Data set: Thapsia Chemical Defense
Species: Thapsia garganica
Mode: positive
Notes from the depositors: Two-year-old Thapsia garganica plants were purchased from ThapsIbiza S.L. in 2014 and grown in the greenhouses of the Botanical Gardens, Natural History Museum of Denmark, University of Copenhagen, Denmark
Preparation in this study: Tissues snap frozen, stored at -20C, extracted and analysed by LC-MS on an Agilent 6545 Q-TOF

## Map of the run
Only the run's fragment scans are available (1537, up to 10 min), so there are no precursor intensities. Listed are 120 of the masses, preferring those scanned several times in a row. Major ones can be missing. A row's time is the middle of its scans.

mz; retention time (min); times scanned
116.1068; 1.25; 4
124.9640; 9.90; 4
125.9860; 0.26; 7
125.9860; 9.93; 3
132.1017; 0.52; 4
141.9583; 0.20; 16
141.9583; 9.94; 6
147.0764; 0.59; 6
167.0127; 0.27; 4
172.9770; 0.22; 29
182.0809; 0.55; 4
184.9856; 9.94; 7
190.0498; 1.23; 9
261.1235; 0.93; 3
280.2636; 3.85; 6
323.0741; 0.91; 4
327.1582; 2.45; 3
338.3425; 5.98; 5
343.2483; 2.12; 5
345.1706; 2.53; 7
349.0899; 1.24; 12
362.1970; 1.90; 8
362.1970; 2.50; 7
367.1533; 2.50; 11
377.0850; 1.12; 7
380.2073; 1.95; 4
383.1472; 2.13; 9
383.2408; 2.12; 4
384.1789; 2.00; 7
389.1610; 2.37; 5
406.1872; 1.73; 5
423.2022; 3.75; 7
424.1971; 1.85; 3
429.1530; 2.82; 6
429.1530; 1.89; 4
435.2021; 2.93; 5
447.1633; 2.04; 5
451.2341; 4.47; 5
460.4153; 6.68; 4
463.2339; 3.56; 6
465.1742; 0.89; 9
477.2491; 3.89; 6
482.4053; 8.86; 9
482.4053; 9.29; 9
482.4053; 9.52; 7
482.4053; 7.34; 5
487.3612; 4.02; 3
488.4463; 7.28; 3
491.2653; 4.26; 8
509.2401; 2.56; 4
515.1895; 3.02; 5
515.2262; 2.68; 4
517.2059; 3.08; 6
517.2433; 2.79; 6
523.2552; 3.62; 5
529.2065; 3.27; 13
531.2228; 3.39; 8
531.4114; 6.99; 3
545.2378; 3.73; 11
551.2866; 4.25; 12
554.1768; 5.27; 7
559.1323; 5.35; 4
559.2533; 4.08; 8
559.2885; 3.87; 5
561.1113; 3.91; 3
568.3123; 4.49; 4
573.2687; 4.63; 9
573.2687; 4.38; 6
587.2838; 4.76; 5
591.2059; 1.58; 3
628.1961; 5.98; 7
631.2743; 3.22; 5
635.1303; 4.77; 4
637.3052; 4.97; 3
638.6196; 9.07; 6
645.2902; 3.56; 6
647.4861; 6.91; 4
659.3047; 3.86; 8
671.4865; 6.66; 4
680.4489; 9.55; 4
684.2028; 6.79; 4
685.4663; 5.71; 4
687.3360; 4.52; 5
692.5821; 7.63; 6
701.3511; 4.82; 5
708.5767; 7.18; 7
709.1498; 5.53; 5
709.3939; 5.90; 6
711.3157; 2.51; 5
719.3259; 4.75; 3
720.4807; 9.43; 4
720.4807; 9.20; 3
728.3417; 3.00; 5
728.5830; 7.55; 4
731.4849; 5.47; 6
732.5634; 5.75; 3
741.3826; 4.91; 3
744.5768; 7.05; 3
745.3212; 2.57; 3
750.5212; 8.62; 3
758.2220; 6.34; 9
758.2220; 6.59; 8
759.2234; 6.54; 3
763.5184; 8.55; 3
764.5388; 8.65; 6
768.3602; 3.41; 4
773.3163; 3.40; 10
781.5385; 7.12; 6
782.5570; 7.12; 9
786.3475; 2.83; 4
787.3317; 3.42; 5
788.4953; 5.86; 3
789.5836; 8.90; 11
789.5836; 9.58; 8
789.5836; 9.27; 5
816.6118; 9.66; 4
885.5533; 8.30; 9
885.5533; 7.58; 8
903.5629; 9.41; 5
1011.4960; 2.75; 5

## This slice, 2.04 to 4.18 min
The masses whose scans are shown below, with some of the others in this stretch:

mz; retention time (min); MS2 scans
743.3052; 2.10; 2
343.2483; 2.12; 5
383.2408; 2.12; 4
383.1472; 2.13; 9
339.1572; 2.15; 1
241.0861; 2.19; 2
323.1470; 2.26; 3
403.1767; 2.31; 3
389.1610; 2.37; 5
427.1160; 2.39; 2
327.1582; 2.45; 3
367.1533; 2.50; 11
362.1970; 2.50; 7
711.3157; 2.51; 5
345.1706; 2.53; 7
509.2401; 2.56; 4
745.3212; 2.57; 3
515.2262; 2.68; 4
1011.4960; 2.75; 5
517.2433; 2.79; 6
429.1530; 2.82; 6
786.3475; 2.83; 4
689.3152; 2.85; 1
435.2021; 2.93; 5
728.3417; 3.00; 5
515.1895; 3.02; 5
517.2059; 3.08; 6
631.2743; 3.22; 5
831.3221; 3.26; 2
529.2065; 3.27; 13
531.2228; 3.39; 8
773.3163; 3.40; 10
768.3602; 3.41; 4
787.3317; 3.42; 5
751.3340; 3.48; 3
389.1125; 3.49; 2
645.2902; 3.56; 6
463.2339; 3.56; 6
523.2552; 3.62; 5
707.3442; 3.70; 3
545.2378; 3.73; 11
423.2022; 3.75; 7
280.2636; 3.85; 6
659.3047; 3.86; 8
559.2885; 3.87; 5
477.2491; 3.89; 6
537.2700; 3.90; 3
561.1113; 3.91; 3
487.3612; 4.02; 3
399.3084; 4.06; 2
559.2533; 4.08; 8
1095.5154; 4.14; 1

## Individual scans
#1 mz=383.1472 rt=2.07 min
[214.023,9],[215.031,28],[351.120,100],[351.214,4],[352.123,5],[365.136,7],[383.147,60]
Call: Likely formula C20H24O6 ([M+Na]+, ion C20H24NaO6+).
Peak assignments:
- 215.031 C10H8NaO4+
- 351.120 C19H20NaO5+ (CH4O lost)
- 365.136 C20H22NaO5+ (H2O lost)
- 383.147 precursor

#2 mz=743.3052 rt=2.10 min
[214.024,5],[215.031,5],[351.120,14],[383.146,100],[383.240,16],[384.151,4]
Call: Comes out with scan 1, and the two masses fit one molecule, C20H24O6, as [M+Na]+ there and [2M+Na]+ here. So this ion is probably C40H48NaO12+.
Peak assignments:
- 215.031 C10H8NaO4+

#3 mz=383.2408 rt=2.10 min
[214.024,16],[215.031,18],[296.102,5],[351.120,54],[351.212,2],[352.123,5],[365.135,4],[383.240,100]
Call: Ion formula C19H36NaO6+; adduct and structure open. Another ion of the same compound would help confirm this.

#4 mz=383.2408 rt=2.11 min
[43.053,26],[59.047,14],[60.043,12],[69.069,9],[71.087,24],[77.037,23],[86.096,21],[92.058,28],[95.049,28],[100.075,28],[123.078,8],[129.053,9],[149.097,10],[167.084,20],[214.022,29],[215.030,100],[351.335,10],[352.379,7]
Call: Fragments with one fitting formula: 149.097 C10H13O+, 86.096 C5H12N+, 69.069 C5H9+. No confident formula. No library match.

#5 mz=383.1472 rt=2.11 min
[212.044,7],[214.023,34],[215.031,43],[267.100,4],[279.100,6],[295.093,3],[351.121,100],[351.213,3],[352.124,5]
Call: Likely formula C20H24O6 ([M+Na]+, ion C20H24NaO6+).
Peak assignments:
- 214.023 C10H7NaO4+•
- 215.031 C10H8NaO4+
- 351.121 C19H20NaO5+ (CH4O lost)

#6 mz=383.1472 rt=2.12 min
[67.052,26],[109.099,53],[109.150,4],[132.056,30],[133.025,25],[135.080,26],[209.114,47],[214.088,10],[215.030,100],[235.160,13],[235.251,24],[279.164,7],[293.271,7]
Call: Best ion formula, uncertain: C20H24NaO6+.
Peak assignments:
- 132.056 C9H8O+•
- 133.025 C6H6NaO2+
- 135.080 C9H11O+
- 209.114 C10H18NaO3+
- 215.030 C10H8NaO4+

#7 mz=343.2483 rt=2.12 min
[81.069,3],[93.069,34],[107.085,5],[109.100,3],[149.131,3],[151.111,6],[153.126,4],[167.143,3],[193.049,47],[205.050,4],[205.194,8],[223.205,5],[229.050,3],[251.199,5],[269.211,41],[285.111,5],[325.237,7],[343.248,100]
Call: Ion formula C19H35O5+; adduct and structure open. A better scan would help confirm this.
Peak assignments:
- 81.069 C6H9+
- 93.069 C7H9+
- 107.085 C8H11+
- 109.100 C8H13+
- 149.131 C11H17+
- 151.111 C10H15O+
- 153.126 C10H17O+
- 167.143 C11H19O+
- 205.194 C15H25+
- 223.205 C15H27O+
- 251.199 C16H27O2+ (C3H8O3 lost)
- 269.211 C16H29O3+ (C3H6O2 lost)
- 325.237 C19H33O4+ (H2O lost)
- 343.248 precursor
Chance of each structure for C19H34O5 [M+H]+:
- 2-(hydroxymethyl)-1,4-dioxacycloicosane-5,20-dione, O=C1CCCCCCCCCCCCCCC(=O)OC(CO)CO1: 25%
- 16-(oxiran-2-ylmethoxy)-16-oxohexadecanoic acid, O=C(O)CCCCCCCCCCCCCCC(=O)OCC1CO1: 4%
- 2-[4-(oxiran-2-ylmethoxy)-4-oxobutyl]dodecanoic acid, CCCCCCCCCCC(CCCC(=O)OCC1CO1)C(=O)O: 4%
- not listed: 67%

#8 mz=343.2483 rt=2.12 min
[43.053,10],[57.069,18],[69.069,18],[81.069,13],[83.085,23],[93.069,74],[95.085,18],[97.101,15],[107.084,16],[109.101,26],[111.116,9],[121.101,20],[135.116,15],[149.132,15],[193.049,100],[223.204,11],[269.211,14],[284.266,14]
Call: Likely formula C19H34O5 ([M+H]+, ion C19H35O5+).
Peak assignments:
- 43.053 C3H7+
- 57.069 C4H9+
- 69.069 C5H9+
- 81.069 C6H9+
- 83.085 C6H11+
- 93.069 C7H9+
- 95.085 C7H11+
- 97.101 C7H13+
- 107.084 C8H11+
- 109.101 C8H13+
- 111.116 C8H15+
- 121.101 C9H13+
- 135.116 C10H15+
- 149.132 C11H17+
- 223.204 C15H27O+
- 269.211 C16H29O3+ (C3H6O2 lost)

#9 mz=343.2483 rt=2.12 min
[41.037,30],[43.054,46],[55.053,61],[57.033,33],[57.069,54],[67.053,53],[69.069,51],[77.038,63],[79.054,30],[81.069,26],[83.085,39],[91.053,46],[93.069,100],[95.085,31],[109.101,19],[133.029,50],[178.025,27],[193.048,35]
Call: Ion formula C19H35O5+; adduct and structure open. Another ion of the same compound would help confirm this.
Peak assignments:
- 43.054 C3H7+
- 55.053 C4H7+
- 57.033 C3H5O+
- 57.069 C4H9+
- 67.053 C5H7+
- 69.069 C5H9+
- 77.038 C6H5+
- 79.054 C6H7+
- 81.069 C6H9+
- 83.085 C6H11+
- 91.053 C7H7+
- 93.069 C7H9+
- 95.085 C7H11+
- 109.101 C8H13+
- 133.029 C8H5O2+

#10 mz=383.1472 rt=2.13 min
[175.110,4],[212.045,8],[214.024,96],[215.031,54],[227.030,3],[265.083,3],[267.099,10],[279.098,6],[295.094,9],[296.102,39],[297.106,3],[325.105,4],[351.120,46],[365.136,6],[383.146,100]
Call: Likely formula C20H24O6 ([M+Na]+, ion C20H24NaO6+). Class: Coumarins and derivatives.
Peak assignments:
- 214.024 C10H7NaO4+•
- 215.031 C10H8NaO4+
- 279.098 C16H16NaO3+
- 295.094 C16H16NaO4+ (C4H8O2 lost)
- 351.120 C19H20NaO5+ (CH4O lost)
- 365.136 C20H22NaO5+ (H2O lost)
- 383.146 precursor

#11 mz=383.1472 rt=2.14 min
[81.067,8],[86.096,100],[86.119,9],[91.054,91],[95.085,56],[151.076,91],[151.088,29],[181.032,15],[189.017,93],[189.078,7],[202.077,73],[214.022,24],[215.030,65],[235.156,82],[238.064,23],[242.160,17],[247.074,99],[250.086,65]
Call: Fragments with one fitting formula: 95.085 C7H11+, 91.054 C7H7+, 86.096 C5H12N+. No confident formula. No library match.

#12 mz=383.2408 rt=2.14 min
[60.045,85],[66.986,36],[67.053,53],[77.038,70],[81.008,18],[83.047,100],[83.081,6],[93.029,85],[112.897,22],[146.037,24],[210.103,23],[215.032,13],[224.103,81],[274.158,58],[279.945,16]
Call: Ion formula C19H36NaO6+; adduct and structure open. Another ion of the same compound would help confirm this.

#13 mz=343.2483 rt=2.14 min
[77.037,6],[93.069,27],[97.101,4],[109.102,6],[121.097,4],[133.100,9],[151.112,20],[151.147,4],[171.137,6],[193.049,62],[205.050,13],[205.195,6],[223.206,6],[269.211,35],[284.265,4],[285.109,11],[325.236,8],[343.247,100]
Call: Best ion formula, uncertain: C19H35O5+. A better scan would help confirm this.

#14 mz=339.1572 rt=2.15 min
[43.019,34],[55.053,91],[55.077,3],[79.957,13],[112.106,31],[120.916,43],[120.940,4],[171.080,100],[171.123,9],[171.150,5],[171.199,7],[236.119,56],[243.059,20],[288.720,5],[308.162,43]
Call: Fragments with one fitting formula: 171.150 C9H19N2O+, 171.123 C7H15N4O+, 55.053 C4H7+, 43.019 C2H3O+. Candidate ion formulas, none certain: C17H19N6O2+ 0.10. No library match.

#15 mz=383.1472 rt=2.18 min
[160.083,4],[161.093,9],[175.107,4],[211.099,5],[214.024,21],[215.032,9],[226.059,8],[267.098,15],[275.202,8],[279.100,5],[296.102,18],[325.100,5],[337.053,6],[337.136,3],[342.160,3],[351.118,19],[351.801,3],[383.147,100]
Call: Best ion formula, uncertain: C20H24NaO6+.
Peak assignments:
- 161.093 C9H14NaO+
- 214.024 C10H7NaO4+•
- 215.032 C10H8NaO4+
- 226.059 C12H11NaO3+•
- 267.098 C15H16NaO3+
- 351.118 C19H20NaO5+ (CH4O lost)
- 383.147 precursor
Chance of each structure for C20H24O6 [M+Na]+:
- COc1c(OCC=C(C)CC=CC(C)(C)OO)ccc2ccc(=O)oc12: 8%
- C=C(C)C(O)C(O)CC(C)=CCOc1ccc2ccc(=O)oc2c1OC: 4%
- not listed: 88%

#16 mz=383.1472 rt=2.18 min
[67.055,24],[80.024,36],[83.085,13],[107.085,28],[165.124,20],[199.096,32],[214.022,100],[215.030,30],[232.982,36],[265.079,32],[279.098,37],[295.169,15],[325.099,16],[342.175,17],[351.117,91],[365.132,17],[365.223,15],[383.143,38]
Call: Best ion formula, uncertain: C20H24NaO6+.
Peak assignments:
- 67.055 C5H7+
- 83.085 C6H11+
- 107.085 C8H11+
- 165.124 C9H18NaO+
- 199.096 C10H15O4+
- 214.022 C10H7NaO4+•
- 215.030 C10H8NaO4+
- 279.098 C16H16NaO3+
- 351.117 C19H20NaO5+ (CH4O lost)
- 383.143 precursor

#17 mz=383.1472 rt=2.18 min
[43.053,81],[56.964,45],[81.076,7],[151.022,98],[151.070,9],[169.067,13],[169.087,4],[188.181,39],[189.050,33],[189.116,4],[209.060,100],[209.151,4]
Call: Best ion formula, uncertain: C20H24NaO6+.

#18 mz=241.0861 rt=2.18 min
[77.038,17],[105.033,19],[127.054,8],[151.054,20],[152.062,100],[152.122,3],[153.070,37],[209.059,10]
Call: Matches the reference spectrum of Methyl 2-benzoylbenzoate. Formula C15H12O3, ion [M+H]+, structure c1(C(=O)c2ccccc2)ccccc1C(=O)OC.
Peak assignments:
- 77.038 C6H5+ phenyl
- 105.033 C7H5O+ benzoyl
- 127.054 C10H7+
- 151.054 C12H7+ (C3H6O3 lost)
- 152.062 C12H8+•
- 153.070 C12H9+ (C3H4O3 lost)
- 209.059 C14H9O2+ (CH4O lost)

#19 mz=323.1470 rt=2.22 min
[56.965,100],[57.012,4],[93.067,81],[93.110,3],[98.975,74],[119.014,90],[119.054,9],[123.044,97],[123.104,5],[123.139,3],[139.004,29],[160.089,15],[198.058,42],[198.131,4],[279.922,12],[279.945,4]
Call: Best ion formula, uncertain: C15H24NaO6+. A better scan would help confirm this. Some main peaks are unassigned, so the spectrum may be mixed.

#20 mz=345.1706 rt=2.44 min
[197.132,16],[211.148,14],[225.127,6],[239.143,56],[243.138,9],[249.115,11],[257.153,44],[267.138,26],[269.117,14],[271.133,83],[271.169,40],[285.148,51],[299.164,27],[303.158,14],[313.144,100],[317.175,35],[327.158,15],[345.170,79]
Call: Best ion formula, uncertain: C20H25O5+.
Peak assignments:
- 197.132 C15H17+
- 211.148 C16H19+
- 225.127 C16H17O+
- 239.143 C17H19O+
- 243.138 C16H19O2+
- 257.153 C17H21O2+ (C3H4O3 lost)
- 267.138 C18H19O2+ (C2H6O3 lost)
- 269.117 C17H17O3+ (C3H8O2 lost)
- 271.133 C17H19O3+ (C3H6O2 lost)
- 271.169 C18H23O2+ (C2H2O3 lost)
- 285.148 C18H21O3+ (C2H4O2 lost)
- 299.164 C19H23O3+ (CH2O2 lost)
- 303.158 C18H23O4+ (C2H2O lost)
- 313.144 C19H21O4+ (CH4O lost)
- 317.175 C19H25O4+ (CO lost)
- 327.158 C20H23O4+ (H2O lost)
- 345.170 precursor

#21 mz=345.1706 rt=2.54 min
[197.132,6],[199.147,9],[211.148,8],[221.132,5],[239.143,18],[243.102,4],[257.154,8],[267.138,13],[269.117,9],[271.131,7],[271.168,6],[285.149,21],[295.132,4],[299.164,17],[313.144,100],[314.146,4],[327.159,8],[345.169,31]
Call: Best ion formula, uncertain: C20H25O5+.
Peak assignments:
- 197.132 C15H17+
- 199.147 C15H19+
- 211.148 C16H19+
- 221.132 C17H17+
- 239.143 C17H19O+
- 257.154 C17H21O2+ (C3H4O3 lost)
- 267.138 C18H19O2+ (C2H6O3 lost)
- 269.117 C17H17O3+ (C3H8O2 lost)
- 271.131 C17H19O3+ (C3H6O2 lost)
- 271.168 C18H23O2+ (C2H2O3 lost)
- 285.149 C18H21O3+ (C2H4O2 lost)
- 295.132 C19H19O3+
- 299.164 C19H23O3+ (CH2O2 lost)
- 313.144 C19H21O4+ (CH4O lost)
- 327.159 C20H23O4+ (H2O lost)
- 345.169 precursor

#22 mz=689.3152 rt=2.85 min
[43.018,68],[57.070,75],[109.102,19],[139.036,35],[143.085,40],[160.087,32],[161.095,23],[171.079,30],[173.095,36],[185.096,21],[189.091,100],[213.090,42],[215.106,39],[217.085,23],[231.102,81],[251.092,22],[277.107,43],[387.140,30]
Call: Fragments with one fitting formula: 143.085 C11H11+, 109.102 C8H13+, 57.070 C4H9+, 43.018 C2H3O+. Candidate ion formulas, none certain: C34H50NaO13+ 0.14. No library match.

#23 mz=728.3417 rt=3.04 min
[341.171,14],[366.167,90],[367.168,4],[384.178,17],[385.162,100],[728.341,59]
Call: Candidate ion formulas, none certain: C35H55NO13P+ 0.11. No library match.

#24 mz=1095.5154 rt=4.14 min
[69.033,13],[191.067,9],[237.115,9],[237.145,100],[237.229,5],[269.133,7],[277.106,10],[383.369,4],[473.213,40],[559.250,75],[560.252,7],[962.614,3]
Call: Likely formula C28H40O10 ([2M+Na]+, ion C56H80NaO20+). Another ion of the same compound would help confirm this.
Peak assignments:
- 69.033 C4H5O+
- 191.067 C9H12NaO3+
- 237.145 C12H22NaO3+
- 269.133 C21H17+

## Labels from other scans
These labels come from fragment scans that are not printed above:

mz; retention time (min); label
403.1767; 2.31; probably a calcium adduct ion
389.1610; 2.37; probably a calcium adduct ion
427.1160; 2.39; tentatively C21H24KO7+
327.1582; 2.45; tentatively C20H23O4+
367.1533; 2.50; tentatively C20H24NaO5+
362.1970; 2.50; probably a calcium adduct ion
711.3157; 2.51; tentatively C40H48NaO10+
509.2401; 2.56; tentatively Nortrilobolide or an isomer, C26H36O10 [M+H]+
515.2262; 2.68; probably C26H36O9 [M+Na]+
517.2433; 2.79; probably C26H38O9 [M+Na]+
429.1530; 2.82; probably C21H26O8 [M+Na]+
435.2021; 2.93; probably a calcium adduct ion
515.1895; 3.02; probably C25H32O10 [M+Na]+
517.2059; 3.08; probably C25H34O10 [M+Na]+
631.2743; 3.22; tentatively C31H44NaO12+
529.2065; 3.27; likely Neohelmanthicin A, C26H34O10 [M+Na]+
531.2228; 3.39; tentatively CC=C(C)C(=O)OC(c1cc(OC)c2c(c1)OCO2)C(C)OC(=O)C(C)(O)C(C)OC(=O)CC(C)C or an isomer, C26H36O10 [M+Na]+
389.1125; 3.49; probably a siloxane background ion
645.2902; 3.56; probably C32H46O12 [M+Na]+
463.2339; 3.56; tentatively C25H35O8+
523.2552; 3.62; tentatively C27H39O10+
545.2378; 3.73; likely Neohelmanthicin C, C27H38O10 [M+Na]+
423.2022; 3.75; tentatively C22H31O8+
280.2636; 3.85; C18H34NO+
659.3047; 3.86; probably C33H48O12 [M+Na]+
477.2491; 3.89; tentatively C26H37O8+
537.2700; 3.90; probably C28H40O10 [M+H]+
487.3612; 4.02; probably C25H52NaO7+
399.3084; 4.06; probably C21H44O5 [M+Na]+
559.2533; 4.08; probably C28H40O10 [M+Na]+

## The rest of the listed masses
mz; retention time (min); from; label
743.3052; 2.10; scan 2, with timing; probably [2M+Na]+ of the molecule that gives 383.1472 (C20H24O6)
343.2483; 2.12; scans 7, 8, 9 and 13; probably C19H34O5 [M+H]+
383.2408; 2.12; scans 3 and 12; probably C19H36NaO6+
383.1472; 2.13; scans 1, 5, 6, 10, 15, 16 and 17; probably C20H24O6 [M+Na]+
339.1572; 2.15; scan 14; not assigned
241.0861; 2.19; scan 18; putatively Methyl 2-benzoylbenzoate, C15H12O3 [M+H]+, usually a lab contaminant
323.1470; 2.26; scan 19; tentatively C15H24NaO6+ (the spectrum may be mixed)
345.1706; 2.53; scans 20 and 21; tentatively C20H25O5+
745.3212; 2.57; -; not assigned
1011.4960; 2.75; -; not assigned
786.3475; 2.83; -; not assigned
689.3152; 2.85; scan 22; not assigned
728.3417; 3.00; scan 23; not assigned
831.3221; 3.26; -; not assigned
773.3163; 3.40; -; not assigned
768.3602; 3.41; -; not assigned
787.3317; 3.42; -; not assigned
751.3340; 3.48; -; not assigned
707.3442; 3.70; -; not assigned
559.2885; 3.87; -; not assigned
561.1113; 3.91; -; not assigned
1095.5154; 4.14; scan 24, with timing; probably [2M+Na]+ of the molecule that gives 559.2533 (C28H40O10)

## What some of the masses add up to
- At 2.13 min, 2 masses probably come from one molecule, C20H24O6: 383.1472 [M+Na]+ and 743.3052 [2M+Na]+.
- At 4.08 min, 2 masses probably come from one molecule, C28H40O10: 559.2533 [M+Na]+ and 1095.5154 [2M+Na]+.